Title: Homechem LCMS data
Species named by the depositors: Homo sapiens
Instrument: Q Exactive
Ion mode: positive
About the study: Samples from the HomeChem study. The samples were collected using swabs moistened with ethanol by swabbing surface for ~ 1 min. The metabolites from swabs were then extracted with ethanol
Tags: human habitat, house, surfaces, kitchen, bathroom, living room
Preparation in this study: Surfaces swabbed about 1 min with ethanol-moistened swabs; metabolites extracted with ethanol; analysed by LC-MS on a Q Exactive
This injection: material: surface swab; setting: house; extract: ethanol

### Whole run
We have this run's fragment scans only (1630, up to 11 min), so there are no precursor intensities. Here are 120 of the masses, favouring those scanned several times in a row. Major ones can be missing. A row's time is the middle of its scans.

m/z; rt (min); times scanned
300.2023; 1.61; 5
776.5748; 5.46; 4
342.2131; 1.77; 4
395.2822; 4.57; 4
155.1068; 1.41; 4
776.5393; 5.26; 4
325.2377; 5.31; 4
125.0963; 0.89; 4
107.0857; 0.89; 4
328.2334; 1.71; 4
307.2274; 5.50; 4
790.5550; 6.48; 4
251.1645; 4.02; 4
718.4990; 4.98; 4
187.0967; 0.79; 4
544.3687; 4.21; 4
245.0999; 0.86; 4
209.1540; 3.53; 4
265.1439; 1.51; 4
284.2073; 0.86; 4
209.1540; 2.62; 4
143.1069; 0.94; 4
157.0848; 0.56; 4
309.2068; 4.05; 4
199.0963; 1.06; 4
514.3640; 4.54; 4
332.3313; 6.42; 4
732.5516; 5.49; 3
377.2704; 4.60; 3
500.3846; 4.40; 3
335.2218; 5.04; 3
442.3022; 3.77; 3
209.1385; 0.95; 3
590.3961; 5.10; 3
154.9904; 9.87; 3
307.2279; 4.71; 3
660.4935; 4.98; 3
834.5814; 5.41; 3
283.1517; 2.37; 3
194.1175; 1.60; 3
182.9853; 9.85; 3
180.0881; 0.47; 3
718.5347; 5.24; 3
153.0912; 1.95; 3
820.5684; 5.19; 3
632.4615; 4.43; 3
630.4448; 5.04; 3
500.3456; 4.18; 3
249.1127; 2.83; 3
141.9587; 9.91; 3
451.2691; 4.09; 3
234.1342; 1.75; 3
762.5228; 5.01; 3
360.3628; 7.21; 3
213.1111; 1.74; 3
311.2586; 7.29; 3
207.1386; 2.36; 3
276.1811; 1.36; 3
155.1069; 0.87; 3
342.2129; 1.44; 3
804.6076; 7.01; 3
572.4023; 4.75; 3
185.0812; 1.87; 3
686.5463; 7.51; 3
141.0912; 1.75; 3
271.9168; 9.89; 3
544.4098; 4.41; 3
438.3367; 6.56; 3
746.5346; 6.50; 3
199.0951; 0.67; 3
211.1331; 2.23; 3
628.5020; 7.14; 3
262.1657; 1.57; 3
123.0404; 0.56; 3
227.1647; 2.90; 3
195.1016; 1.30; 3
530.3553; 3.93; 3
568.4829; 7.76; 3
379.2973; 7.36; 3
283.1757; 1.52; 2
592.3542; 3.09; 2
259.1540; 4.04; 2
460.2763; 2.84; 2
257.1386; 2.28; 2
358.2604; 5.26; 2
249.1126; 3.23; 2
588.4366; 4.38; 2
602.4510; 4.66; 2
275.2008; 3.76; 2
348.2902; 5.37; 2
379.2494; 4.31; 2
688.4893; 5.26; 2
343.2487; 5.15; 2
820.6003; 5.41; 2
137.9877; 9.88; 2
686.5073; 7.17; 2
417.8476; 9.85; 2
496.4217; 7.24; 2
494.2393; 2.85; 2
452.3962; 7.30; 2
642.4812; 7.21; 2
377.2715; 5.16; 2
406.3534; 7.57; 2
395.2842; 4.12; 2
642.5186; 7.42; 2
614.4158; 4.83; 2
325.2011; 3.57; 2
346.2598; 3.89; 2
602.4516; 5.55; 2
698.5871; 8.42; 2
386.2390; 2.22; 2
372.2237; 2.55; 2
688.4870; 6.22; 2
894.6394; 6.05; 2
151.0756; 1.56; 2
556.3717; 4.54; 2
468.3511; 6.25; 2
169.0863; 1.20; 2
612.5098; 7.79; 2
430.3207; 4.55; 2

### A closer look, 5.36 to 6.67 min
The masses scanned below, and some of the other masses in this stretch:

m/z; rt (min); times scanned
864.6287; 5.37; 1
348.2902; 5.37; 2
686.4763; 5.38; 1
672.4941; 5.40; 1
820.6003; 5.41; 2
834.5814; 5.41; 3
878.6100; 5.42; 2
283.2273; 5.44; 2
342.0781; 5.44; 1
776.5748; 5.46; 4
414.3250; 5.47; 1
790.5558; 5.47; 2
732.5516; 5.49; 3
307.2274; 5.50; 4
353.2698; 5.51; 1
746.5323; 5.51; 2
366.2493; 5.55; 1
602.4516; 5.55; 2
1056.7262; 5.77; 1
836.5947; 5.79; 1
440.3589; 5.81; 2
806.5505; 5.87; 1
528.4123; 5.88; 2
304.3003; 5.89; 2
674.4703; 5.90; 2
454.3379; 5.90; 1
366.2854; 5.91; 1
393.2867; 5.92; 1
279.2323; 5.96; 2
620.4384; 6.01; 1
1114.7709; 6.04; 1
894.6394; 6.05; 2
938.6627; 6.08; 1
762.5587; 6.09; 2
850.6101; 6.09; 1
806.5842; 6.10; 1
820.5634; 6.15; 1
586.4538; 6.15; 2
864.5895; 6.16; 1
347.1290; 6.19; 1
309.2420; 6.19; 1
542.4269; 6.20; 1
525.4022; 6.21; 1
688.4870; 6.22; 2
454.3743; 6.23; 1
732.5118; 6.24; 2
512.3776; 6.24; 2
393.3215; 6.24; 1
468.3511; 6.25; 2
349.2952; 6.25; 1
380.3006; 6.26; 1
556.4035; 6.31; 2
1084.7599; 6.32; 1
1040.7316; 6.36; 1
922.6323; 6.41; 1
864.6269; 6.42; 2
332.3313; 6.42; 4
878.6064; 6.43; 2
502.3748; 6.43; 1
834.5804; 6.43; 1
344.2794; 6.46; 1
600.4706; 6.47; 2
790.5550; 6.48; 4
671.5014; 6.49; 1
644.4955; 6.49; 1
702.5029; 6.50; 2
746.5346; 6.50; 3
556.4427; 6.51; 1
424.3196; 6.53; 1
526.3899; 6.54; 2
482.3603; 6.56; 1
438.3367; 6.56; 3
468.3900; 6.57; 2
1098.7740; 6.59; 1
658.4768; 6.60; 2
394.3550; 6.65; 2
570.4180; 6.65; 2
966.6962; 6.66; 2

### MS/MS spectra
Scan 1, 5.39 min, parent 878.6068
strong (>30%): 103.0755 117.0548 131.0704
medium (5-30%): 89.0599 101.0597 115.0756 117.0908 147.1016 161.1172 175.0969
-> Ion formula probably C42H88NO17+. The call may need more than this one scan. (p = 0.71).
Chance of each structure for C42H84O17 [M+NH4]+: 47% CCCCCCCCCCCC(=O)OCCOCCOCCOCCOCCOCCOCCOCCOCCOCCOCCOCCOCCOCCOCCO; 53% something else
Assigned peaks: m/z 89.0599 C4H9O2+; m/z 101.0597 C5H9O2+; m/z 103.0755 C5H11O2+; m/z 115.0756 C6H11O2+; m/z 117.0548 C5H9O3+; m/z 117.0908 C6H13O2+; m/z 131.0704 C6H11O3+; m/z 147.1016 C7H15O3+; m/z 161.1172 C8H17O3+; m/z 175.0969 C8H15O4+

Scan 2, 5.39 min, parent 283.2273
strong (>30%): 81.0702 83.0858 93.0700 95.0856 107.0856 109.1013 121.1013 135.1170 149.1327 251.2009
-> A weak lead: FA 16:2;O methyl ester, C17H30O3, [M+H]+. (p = 0.80).
Assigned peaks: m/z 81.0702 C6H9+; m/z 83.0858 C6H11+; m/z 93.0700 C7H9+ (loss of C10H22O3); m/z 95.0856 C7H11+ (loss of C10H20O3); m/z 107.0856 C8H11+ (loss of C9H20O3); m/z 109.1013 C8H13+ (loss of C9H18O3); m/z 121.1013 C9H13+ (loss of C8H18O3); m/z 135.1170 C10H15+ (loss of C7H16O3); m/z 149.1327 C11H17+ (loss of C6H14O3); m/z 251.2009 C16H27O2+ (loss of CH4O)

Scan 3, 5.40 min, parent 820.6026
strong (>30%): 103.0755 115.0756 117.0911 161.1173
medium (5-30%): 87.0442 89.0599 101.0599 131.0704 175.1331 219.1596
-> Ion formula probably C40H86NO15+. (p = 0.53).
Chance of each structure for C40H82O15 [M+NH4]+: 10% CC(CO)OCC(C)OCC(C)OCC(C)OCC(C)OCC(C)OCC(C)OCC(C)OCC(C)OCC(C)OCC(C)OCC(C)OCCOCCO (in silico); 90% something else
Assigned peaks: m/z 87.0442 C4H7O2+; m/z 89.0599 C4H9O2+; m/z 101.0599 C5H9O2+; m/z 103.0755 C5H11O2+; m/z 115.0756 C6H11O2+; m/z 117.0911 C6H13O2+; m/z 131.0704 C6H11O3+; m/z 161.1173 C8H17O3+; m/z 175.1331 C9H19O3+; m/z 219.1596 C11H23O4+

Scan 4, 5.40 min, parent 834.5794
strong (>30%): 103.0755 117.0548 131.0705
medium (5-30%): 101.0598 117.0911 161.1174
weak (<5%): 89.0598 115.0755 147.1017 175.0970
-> Small ions: 161.1174 C8H17O3+, 131.0705 C6H11O3+, 117.0911 C6H13O2+, 117.0548 C5H9O3+, 103.0755 C5H11O2+, 101.0598 C5H9O2+.

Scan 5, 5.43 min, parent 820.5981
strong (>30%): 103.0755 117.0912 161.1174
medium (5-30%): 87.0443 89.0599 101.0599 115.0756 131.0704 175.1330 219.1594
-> Ion formula probably C40H86NO15+. (p = 0.53).
Chance of each structure for C40H82O15 [M+NH4]+: 10% CC(CO)OCC(C)OCC(C)OCC(C)OCC(C)OCC(C)OCC(C)OCC(C)OCC(C)OCC(C)OCC(C)OCC(C)OCCOCCO (in silico); 90% something else
Assigned peaks: m/z 87.0443 C4H7O2+; m/z 89.0599 C4H9O2+; m/z 101.0599 C5H9O2+; m/z 103.0755 C5H11O2+; m/z 115.0756 C6H11O2+; m/z 117.0912 C6H13O2+; m/z 131.0704 C6H11O3+; m/z 161.1174 C8H17O3+; m/z 175.1330 C9H19O3+; m/z 219.1594 C11H23O4+

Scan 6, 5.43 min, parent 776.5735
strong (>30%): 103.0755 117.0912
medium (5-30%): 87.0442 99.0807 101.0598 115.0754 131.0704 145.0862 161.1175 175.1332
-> C38H82NO14+; most likely C38H78O14 as [M+NH4]+. No structure assigned. (p = 0.77).
Chance of each structure for C38H78O14 [M+NH4]+: 13% CCOCC(O)COC(C)COC(C)COC(C)COC(C)COC(C)COC(C)COC(C)COC(C)COC(C)COC(C)COC(C)CO; 8% CC(O)COC(C)COC(C)COC(C)COC(C)COC(C)COC(C)COC(C)COC(C)COC(C)COC(C)COC(C)COCCO (in silico); 6% CC(CO)OCC(C)OCC(C)OCC(C)OCC(C)OCC(C)OCC(C)OCC(C)OCC(C)OCC(C)OCC(C)OCC(C)OCCO (in silico); 73% something else
Assigned peaks: m/z 87.0442 C4H7O2+; m/z 99.0807 C6H11O+; m/z 101.0598 C5H9O2+; m/z 103.0755 C5H11O2+; m/z 115.0754 C6H11O2+; m/z 117.0912 C6H13O2+; m/z 131.0704 C6H11O3+; m/z 145.0862 C7H13O3+; m/z 161.1175 C8H17O3+; m/z 175.1332 C9H19O3+

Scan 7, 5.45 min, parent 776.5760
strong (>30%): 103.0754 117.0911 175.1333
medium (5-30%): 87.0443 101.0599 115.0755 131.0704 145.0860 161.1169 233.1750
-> C38H82NO14+; most likely C38H78O14 as [M+NH4]+. No structure assigned. (p = 0.77).
Chance of each structure for C38H78O14 [M+NH4]+: 13% CCOCC(O)COC(C)COC(C)COC(C)COC(C)COC(C)COC(C)COC(C)COC(C)COC(C)COC(C)COC(C)CO; 8% CC(O)COC(C)COC(C)COC(C)COC(C)COC(C)COC(C)COC(C)COC(C)COC(C)COC(C)COC(C)COCCO (in silico); 6% CC(CO)OCC(C)OCC(C)OCC(C)OCC(C)OCC(C)OCC(C)OCC(C)OCC(C)OCC(C)OCC(C)OCC(C)OCCO (in silico); 73% something else
Assigned peaks: m/z 87.0443 C4H7O2+; m/z 101.0599 C5H9O2+; m/z 103.0754 C5H11O2+; m/z 115.0755 C6H11O2+; m/z 117.0911 C6H13O2+; m/z 131.0704 C6H11O3+; m/z 145.0860 C7H13O3+; m/z 161.1169 C8H17O3+; m/z 175.1333 C9H19O3+; m/z 233.1750 C12H25O4+

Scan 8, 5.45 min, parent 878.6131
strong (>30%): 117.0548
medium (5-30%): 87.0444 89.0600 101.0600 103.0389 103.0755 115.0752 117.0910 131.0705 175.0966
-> Small ions: 131.0705 C6H11O3+, 117.0910 C6H13O2+, 117.0548 C5H9O3+, 115.0752 C6H11O2+, 103.0755 C5H11O2+, 103.0389 C4H7O3+, 101.0600 C5H9O2+, 89.0600 C4H9O2+, 87.0444 C4H7O2+.

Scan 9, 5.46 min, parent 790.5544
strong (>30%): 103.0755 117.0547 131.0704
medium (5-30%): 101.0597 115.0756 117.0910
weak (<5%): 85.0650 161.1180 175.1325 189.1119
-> Ion formula probably C38H80NO15+. The call may need more than this one scan. (p = 0.53).
Assigned peaks: m/z 101.0597 C5H9O2+; m/z 103.0755 C5H11O2+; m/z 115.0756 C6H11O2+; m/z 117.0547 C5H9O3+; m/z 117.0910 C6H13O2+; m/z 131.0704 C6H11O3+; m/z 161.1180 C8H17O3+; m/z 175.1325 C9H19O3+

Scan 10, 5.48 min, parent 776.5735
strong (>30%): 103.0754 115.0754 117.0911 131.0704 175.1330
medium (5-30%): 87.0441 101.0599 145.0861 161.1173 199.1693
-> C38H82NO14+; most likely C38H78O14 as [M+NH4]+. No structure assigned. (p = 0.76).
Chance of each structure for C38H78O14 [M+NH4]+: 13% CCOCC(O)COC(C)COC(C)COC(C)COC(C)COC(C)COC(C)COC(C)COC(C)COC(C)COC(C)COC(C)CO; 8% CC(O)COC(C)COC(C)COC(C)COC(C)COC(C)COC(C)COC(C)COC(C)COC(C)COC(C)COC(C)COCCO (in silico); 6% CC(CO)OCC(C)OCC(C)OCC(C)OCC(C)OCC(C)OCC(C)OCC(C)OCC(C)OCC(C)OCC(C)OCC(C)OCCO (in silico); 73% something else
Assigned peaks: m/z 87.0441 C4H7O2+; m/z 101.0599 C5H9O2+; m/z 103.0754 C5H11O2+; m/z 115.0754 C6H11O2+; m/z 117.0911 C6H13O2+; m/z 131.0704 C6H11O3+; m/z 145.0861 C7H13O3+; m/z 161.1173 C8H17O3+; m/z 175.1330 C9H19O3+; m/z 199.1693 C12H23O2+

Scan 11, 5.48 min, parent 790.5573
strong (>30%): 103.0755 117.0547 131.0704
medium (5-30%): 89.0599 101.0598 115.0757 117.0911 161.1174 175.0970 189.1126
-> Small ions: 161.1174 C8H17O3+, 131.0704 C6H11O3+, 117.0911 C6H13O2+, 117.0547 C5H9O3+, 115.0757 C6H11O2+, 103.0755 C5H11O2+, 101.0598 C5H9O2+, 89.0599 C4H9O2+.

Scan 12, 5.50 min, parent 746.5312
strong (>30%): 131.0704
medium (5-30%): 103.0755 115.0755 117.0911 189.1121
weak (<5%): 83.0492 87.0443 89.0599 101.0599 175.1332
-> C36H76NO14+; most likely C36H72O14 as [M+NH4]+. No structure assigned. (p = 0.73).
Chance of each structure for C36H72O14 [M+NH4]+: 10% CC(O)COC(C)COC(C)COC(C)COC(C)COC(C)COC(C)COC(C)COC(C)COC(C)COC(C)COC(C)C(=O)O (in silico); 5% CC(O)COC(C)COC(C)COC(C)COC(C)COC(C)COC(C)COC(C)COC(C)COC(C)COC(C)COCCC(=O)O; 85% something else
Assigned peaks: m/z 103.0755 C5H11O2+; m/z 115.0755 C6H11O2+; m/z 117.0911 C6H13O2+; m/z 131.0704 C6H11O3+; m/z 175.1332 C9H19O3+; m/z 189.1121 C9H17O4+

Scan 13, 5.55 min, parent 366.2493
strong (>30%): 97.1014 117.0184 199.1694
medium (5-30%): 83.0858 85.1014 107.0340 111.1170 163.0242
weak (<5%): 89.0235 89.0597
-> Ion formula probably C17H36NO7+. (p = 0.58).
Assigned peaks: m/z 83.0858 C6H11+; m/z 85.1014 C6H13+; m/z 89.0597 C4H9O2+; m/z 97.1014 C7H13+; m/z 107.0340 C3H7O4+; m/z 111.1170 C8H15+; m/z 117.0184 C4H5O4+; m/z 163.0242 C5H7O6+; m/z 199.1694 C12H23O2+ (loss of C5H13NO5)

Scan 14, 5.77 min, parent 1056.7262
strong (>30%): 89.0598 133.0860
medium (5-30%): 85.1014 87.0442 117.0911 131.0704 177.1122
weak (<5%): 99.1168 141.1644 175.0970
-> [M+NH4]+ of C50H102O21; a weak lead is CCCCCCCCCCOCCOCCOCCOCCOCCOCCOCCOCCOCCOCCOCCOCCOCCOCCOCCOCCOCCOCCOCCOCCO or something close to it. (p = 0.52).
Chance of each structure for C50H102O21 [M+NH4]+: 38% CCCCCCCCCCOCCOCCOCCOCCOCCOCCOCCOCCOCCOCCOCCOCCOCCOCCOCCOCCOCCOCCOCCOCCO; 62% something else
Assigned peaks: m/z 85.1014 C6H13+; m/z 87.0442 C4H7O2+; m/z 89.0598 C4H9O2+; m/z 117.0911 C6H13O2+; m/z 131.0704 C6H11O3+; m/z 177.1122 C8H17O4+

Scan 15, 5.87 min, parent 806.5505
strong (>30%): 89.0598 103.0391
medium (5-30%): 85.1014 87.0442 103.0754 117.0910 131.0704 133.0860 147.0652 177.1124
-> Small ions: 131.0704 C6H11O3+, 117.0910 C6H13O2+, 103.0754 C5H11O2+, 103.0391 C4H7O3+, 89.0598 C4H9O2+, 87.0442 C4H7O2+, 85.1014 C6H13+. Possible markers: 89.0598 (polyethylene glycol unit).

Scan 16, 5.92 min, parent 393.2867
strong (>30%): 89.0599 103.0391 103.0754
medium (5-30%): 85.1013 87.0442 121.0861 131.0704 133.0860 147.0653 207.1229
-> [M+H]+ of C20H40O7; a weak lead is 2-[2-[2-[2-(2-decoxyethoxy)ethoxy]ethoxy]ethoxy]acetic acid, CCCCCCCCCCOCCOCCOCCOCCOCC(=O)O or something close to it. (p = 0.64).
Assigned peaks: m/z 85.1013 C6H13+; m/z 87.0442 C4H7O2+; m/z 89.0599 C4H9O2+; m/z 103.0391 C4H7O3+; m/z 103.0754 C5H11O2+; m/z 121.0861 C5H13O3+; m/z 131.0704 C6H11O3+; m/z 147.0653 C6H11O4+; m/z 207.1229 C9H19O5+ (loss of C11H22O2)

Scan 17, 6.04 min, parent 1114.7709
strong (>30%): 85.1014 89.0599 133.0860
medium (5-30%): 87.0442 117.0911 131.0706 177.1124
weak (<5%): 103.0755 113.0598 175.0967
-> Ion formula probably C53H112NO22+. (p = 0.65).
Chance of each structure for C53H108O22 [M+NH4]+: 32% CCCCCCCCCCCOCCOCCOCCOCCOCCOCCOCCOCCOCCOCCOCCOCCOCCOCCOCCOCCOCCOCCOCCOCCOCCO; 68% something else
Assigned peaks: m/z 85.1014 C6H13+; m/z 87.0442 C4H7O2+; m/z 89.0599 C4H9O2+; m/z 117.0911 C6H13O2+; m/z 131.0706 C6H11O3+; m/z 177.1124 C8H17O4+

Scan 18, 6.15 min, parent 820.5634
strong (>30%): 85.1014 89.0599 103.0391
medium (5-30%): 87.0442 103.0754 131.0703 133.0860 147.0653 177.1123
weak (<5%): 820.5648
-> Small ions: 131.0703 C6H11O3+, 103.0754 C5H11O2+, 103.0391 C4H7O3+, 89.0599 C4H9O2+, 87.0442 C4H7O2+, 85.1014 C6H13+. Possible markers: 89.0599 (polyethylene glycol unit).

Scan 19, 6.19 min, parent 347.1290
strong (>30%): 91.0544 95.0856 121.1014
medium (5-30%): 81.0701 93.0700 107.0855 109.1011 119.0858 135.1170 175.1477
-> Ion formula probably C22H19O4+. (p = 0.67).
Assigned peaks: m/z 81.0701 C6H9+; m/z 91.0544 C7H7+; m/z 93.0700 C7H9+; m/z 95.0856 C7H11+; m/z 107.0855 C8H11+; m/z 119.0858 C9H11+

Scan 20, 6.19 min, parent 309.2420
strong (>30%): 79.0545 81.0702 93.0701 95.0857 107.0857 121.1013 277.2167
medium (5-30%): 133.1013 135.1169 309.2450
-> Probably FA 18:3;O methyl ester, C19H32O3, as [M+H]+. (p = 0.74).
Assigned peaks: m/z 79.0545 C6H7+; m/z 81.0702 C6H9+; m/z 93.0701 C7H9+; m/z 95.0857 C7H11+; m/z 107.0857 C8H11+; m/z 121.1013 C9H13+ (loss of C10H20O3); m/z 135.1169 C10H15+ (loss of C9H18O3); m/z 277.2167 C18H29O2+ (loss of CH4O); m/z 309.2450 C19H33O3+ (precursor)

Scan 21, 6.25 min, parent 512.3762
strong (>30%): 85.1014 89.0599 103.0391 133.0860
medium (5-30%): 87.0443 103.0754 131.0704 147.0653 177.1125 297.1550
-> Small ions: 131.0704 C6H11O3+, 103.0754 C5H11O2+, 103.0391 C4H7O3+, 89.0599 C4H9O2+, 87.0443 C4H7O2+, 85.1014 C6H13+. Possible markers: 89.0599 (polyethylene glycol unit).

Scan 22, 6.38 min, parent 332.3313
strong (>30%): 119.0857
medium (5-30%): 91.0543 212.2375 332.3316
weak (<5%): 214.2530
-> Likely dodecyl-[(4-ethylphenyl)methyl]-dimethylazanium, CCCCCCCCCCCC[N+](C)(C)Cc1ccc(CC)cc1 or a close isomer (C23H42N, [M]+). (p = 0.72). Likely class: Benzene and substituted derivatives.
Assigned peaks: m/z 91.0543 C7H7+; m/z 119.0857 C9H11+; m/z 212.2375 C14H30N+ (loss of C9H12); m/z 332.3316 C23H42N+ (precursor)

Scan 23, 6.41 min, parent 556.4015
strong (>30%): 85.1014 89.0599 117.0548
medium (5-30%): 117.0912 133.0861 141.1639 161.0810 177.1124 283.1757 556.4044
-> Small ions: 161.0810 C7H13O4+, 141.1639 C10H21+, 117.0912 C6H13O2+, 117.0548 C5H9O3+, 89.0599 C4H9O2+, 85.1014 C6H13+. Possible markers: 89.0599 (polyethylene glycol unit).

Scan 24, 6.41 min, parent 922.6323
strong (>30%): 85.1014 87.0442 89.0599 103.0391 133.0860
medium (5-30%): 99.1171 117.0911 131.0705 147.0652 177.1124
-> Small ions: 131.0705 C6H11O3+, 117.0911 C6H13O2+, 103.0391 C4H7O3+, 99.1171 C7H15+, 89.0599 C4H9O2+, 87.0442 C4H7O2+, 85.1014 C6H13+. Possible markers: 89.0599 (polyethylene glycol unit).

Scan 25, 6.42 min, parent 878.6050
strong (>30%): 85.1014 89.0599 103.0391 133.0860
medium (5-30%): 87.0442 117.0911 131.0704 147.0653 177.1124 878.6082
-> Small ions: 131.0704 C6H11O3+, 117.0911 C6H13O2+, 103.0391 C4H7O3+, 89.0599 C4H9O2+, 87.0442 C4H7O2+, 85.1014 C6H13+. Possible markers: 89.0599 (polyethylene glycol unit).

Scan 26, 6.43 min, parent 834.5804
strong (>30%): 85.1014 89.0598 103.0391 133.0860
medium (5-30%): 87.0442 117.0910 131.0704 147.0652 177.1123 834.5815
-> Small ions: 131.0704 C6H11O3+, 117.0910 C6H13O2+, 103.0391 C4H7O3+, 89.0598 C4H9O2+, 87.0442 C4H7O2+, 85.1014 C6H13+. Possible markers: 89.0598 (polyethylene glycol unit).

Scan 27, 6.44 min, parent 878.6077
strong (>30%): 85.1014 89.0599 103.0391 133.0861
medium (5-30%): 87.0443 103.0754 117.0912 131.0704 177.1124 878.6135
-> Small ions: 131.0704 C6H11O3+, 117.0912 C6H13O2+, 103.0754 C5H11O2+, 103.0391 C4H7O3+, 89.0599 C4H9O2+, 87.0443 C4H7O2+, 85.1014 C6H13+. Possible markers: 89.0599 (polyethylene glycol unit).

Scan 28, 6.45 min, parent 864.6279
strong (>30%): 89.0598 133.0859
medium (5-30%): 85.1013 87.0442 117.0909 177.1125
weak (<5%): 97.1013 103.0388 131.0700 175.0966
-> C42H90NO16+; most likely C42H86O16 as [M+NH4]+. No structure assigned. (p = 0.89). Likely class: Organooxygen compounds.
Assigned peaks: m/z 85.1013 C6H13+; m/z 87.0442 C4H7O2+; m/z 89.0598 C4H9O2+; m/z 117.0909 C6H13O2+; m/z 177.1125 C8H17O4+

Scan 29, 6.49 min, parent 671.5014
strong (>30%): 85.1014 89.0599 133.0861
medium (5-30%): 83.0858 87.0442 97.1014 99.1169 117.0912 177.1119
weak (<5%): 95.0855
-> Small ions: 117.0912 C6H13O2+, 99.1169 C7H15+, 97.1014 C7H13+, 89.0599 C4H9O2+, 87.0442 C4H7O2+, 85.1014 C6H13+, 83.0858 C6H11+. Possible markers: 89.0599 (polyethylene glycol unit).

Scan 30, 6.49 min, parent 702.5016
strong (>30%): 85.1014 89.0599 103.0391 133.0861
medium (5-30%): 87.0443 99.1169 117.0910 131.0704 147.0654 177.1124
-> [M+NH4]+ of C34H68O13; a weak lead is CCCCCCCCCCCCOCCOCCOCCOCCOCCOCCOCCOCCOCCOCCOCC(=O)O or something close to it. (p = 0.51).
Assigned peaks: m/z 85.1014 C6H13+; m/z 87.0443 C4H7O2+; m/z 89.0599 C4H9O2+; m/z 99.1169 C7H15+; m/z 103.0391 C4H7O3+; m/z 117.0910 C6H13O2+; m/z 131.0704 C6H11O3+; m/z 147.0654 C6H11O4+; m/z 177.1124 C8H17O4+

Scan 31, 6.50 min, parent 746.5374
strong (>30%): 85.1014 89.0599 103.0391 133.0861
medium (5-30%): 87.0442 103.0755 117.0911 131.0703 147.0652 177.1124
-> Small ions: 131.0703 C6H11O3+, 117.0911 C6H13O2+, 103.0755 C5H11O2+, 103.0391 C4H7O3+, 89.0599 C4H9O2+, 87.0442 C4H7O2+, 85.1014 C6H13+. Possible markers: 89.0599 (polyethylene glycol unit). Candidate ion formulas, none certain: C40H77NO9P+, score 0.08.

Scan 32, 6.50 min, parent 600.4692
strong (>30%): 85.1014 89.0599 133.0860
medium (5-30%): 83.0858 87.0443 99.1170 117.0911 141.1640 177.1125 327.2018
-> [M+NH4]+ of C30H62O10; a weak lead is CCCCCCCCCCOCC(C)OCC(C)OCCOCCOCCOCCOCCOCCOCCO or something close to it. (p = 0.52). Likely class: Organooxygen compounds.
Assigned peaks: m/z 83.0858 C6H11+; m/z 85.1014 C6H13+; m/z 87.0443 C4H7O2+; m/z 89.0599 C4H9O2+; m/z 99.1170 C7H15+; m/z 117.0911 C6H13O2+; m/z 141.1640 C10H21+; m/z 177.1125 C8H17O4+; m/z 327.2018 C14H31O8+

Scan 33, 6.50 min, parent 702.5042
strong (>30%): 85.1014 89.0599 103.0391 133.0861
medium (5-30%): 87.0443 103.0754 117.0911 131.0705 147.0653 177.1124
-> [M+NH4]+ of C34H68O13; a weak lead is CCCCCCCCCCCCOCCOCCOCCOCCOCCOCCOCCOCCOCCOCCOCC(=O)O or something close to it. (p = 0.51).
Assigned peaks: m/z 85.1014 C6H13+; m/z 87.0443 C4H7O2+; m/z 89.0599 C4H9O2+; m/z 103.0391 C4H7O3+; m/z 103.0754 C5H11O2+; m/z 117.0911 C6H13O2+; m/z 131.0705 C6H11O3+; m/z 147.0653 C6H11O4+; m/z 177.1124 C8H17O4+

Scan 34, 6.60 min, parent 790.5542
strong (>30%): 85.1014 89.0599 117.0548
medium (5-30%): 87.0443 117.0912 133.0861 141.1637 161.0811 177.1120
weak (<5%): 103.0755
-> C38H80NO15+; most likely C38H76O15 as [M+NH4]+. No structure assigned. A better scan would help confirm this. (p = 0.83).
Assigned peaks: m/z 85.1014 C6H13+; m/z 87.0443 C4H7O2+; m/z 89.0599 C4H9O2+; m/z 103.0755 C5H11O2+; m/z 117.0548 C5H9O3+; m/z 117.0912 C6H13O2+; m/z 141.1637 C10H21+; m/z 161.0811 C7H13O4+; m/z 177.1120 C8H17O4+

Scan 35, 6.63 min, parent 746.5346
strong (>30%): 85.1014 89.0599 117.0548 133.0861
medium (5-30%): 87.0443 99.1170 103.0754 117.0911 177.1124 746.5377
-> Candidate ion formulas, none certain: C40H77NO9P+, score 0.76. If right, neutral C40H76NO9P, [M+H]+. Under C40H77NO9P+: fragment formulas: 117.0911 C6H13O2+, 117.0548 C5H9O3+, 103.0754 C5H11O2+, 99.1170 C7H15+, 87.0443 C4H7O2+, 85.1014 C6H13+.

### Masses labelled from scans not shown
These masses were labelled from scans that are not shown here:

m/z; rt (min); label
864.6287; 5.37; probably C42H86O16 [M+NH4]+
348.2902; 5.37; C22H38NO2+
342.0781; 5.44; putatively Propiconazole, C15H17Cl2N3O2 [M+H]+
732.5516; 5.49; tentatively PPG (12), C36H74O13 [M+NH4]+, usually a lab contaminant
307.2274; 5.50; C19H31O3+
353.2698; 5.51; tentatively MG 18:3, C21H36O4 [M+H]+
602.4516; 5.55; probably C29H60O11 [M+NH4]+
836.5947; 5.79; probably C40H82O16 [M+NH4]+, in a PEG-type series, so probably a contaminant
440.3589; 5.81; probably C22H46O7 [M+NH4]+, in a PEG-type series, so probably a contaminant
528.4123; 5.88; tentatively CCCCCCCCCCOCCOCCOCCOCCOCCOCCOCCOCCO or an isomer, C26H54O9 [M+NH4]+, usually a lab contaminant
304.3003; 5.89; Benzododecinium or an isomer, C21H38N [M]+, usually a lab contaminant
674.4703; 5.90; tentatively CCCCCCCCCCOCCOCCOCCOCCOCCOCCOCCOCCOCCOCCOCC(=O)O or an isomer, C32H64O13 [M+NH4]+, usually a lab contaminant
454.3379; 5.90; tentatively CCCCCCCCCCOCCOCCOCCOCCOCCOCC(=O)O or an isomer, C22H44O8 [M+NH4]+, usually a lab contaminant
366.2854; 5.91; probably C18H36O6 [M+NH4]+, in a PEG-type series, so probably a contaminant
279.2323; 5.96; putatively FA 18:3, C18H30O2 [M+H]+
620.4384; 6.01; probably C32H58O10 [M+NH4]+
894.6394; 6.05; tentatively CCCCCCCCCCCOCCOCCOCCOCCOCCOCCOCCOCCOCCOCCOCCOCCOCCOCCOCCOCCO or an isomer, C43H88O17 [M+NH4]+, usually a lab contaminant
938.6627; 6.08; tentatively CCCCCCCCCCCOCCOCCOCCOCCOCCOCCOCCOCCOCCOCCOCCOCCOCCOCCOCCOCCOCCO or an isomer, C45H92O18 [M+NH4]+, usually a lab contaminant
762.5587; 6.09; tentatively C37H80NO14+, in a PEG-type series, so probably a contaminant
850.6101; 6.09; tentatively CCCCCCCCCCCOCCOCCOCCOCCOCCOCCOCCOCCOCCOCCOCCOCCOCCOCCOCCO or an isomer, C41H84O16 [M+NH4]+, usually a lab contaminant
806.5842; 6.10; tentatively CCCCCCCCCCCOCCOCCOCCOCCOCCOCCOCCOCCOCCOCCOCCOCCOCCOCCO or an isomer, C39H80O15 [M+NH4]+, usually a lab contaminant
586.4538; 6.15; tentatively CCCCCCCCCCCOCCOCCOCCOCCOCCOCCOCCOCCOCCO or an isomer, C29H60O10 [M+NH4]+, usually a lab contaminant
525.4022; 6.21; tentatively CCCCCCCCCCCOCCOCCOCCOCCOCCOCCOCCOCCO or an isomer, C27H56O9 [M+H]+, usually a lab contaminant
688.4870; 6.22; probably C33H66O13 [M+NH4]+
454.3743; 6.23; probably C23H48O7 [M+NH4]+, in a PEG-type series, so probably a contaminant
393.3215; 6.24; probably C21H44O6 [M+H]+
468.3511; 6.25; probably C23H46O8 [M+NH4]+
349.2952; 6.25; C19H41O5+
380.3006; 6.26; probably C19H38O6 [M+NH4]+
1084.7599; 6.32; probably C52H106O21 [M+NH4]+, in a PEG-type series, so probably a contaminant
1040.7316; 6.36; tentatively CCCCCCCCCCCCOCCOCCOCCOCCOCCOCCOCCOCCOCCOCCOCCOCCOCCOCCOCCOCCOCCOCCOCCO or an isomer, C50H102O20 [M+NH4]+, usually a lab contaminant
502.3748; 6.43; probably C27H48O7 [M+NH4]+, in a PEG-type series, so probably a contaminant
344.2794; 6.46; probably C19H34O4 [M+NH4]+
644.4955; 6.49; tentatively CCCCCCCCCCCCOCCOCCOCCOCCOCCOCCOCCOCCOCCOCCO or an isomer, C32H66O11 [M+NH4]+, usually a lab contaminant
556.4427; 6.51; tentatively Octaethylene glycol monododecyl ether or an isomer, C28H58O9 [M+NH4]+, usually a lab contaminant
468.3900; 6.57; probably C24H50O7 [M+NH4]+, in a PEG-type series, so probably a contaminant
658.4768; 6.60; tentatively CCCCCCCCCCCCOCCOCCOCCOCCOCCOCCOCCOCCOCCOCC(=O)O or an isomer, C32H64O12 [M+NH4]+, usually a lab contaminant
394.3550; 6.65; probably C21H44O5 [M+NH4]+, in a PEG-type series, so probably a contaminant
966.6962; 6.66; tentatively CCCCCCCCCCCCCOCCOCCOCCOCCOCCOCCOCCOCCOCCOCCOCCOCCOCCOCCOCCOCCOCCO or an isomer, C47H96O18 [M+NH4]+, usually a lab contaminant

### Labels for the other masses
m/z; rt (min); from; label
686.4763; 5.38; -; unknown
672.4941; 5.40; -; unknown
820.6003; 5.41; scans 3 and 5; tentatively C40H86NO15+
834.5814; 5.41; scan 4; unknown
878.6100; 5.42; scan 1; tentatively C42H88NO17+
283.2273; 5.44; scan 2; tentatively FA 16:2;O methyl ester, C17H30O3 [M+H]+
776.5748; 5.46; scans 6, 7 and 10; probably C38H78O14 [M+NH4]+
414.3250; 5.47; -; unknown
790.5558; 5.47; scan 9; tentatively C38H80NO15+
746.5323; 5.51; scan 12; probably C36H72O14 [M+NH4]+
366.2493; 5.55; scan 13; tentatively C17H36NO7+
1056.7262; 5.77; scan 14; tentatively CCCCCCCCCCOCCOCCOCCOCCOCCOCCOCCOCCOCCOCCOCCOCCOCCOCCOCCOCCOCCOCCOCCOCCO or an isomer, C50H102O21 [M+NH4]+, usually a lab contaminant
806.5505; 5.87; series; likely a PEG-type polymer or detergent, in a series with steps of C2H4O
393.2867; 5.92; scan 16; tentatively 2-[2-[2-[2-(2-decoxyethoxy)ethoxy]ethoxy]ethoxy]acetic acid or an isomer, C20H40O7 [M+H]+, usually a lab contaminant
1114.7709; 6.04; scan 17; tentatively C53H112NO22+
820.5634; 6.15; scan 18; unknown
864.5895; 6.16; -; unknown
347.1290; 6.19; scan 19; tentatively C22H19O4+
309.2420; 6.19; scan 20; likely FA 18:3;O methyl ester, C19H32O3 [M+H]+
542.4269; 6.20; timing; probably [M+NH4]+ of the molecule that gives 525.4022 (tentatively CCCCCCCCCCCOCCOCCOCCOCCOCCOCCOCCOCCO or an isomer), usually a lab contaminant
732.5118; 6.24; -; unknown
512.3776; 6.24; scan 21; unknown
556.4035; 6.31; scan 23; unknown
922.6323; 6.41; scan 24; unknown
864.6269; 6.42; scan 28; probably C42H86O16 [M+NH4]+, in a PEG-type series, so probably a contaminant
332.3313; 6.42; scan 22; likely dodecyl-[(4-ethylphenyl)methyl]-dimethylazanium or an isomer, C23H42N [M]+, usually a lab contaminant
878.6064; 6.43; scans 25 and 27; unknown
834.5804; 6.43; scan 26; unknown
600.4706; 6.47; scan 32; tentatively CCCCCCCCCCOCC(C)OCC(C)OCCOCCOCCOCCOCCOCCOCCO or an isomer, C30H62O10 [M+NH4]+, usually a lab contaminant
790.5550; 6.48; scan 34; probably C38H76O15 [M+NH4]+
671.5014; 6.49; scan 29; unknown
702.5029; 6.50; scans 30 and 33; tentatively CCCCCCCCCCCCOCCOCCOCCOCCOCCOCCOCCOCCOCCOCCOCC(=O)O or an isomer, C34H68O13 [M+NH4]+, usually a lab contaminant
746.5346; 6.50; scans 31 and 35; unknown
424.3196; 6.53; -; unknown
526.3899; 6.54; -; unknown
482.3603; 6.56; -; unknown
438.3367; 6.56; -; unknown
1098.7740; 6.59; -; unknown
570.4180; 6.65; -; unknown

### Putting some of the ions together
- At 6.21 min, 2 masses probably come from one molecule, tentatively CCCCCCCCCCCOCCOCCOCCOCCOCCOCCOCCOCCO or an isomer (C27H56O9), usually a lab contaminant: 525.4022 [M+H]+ and 542.4269 [M+NH4]+.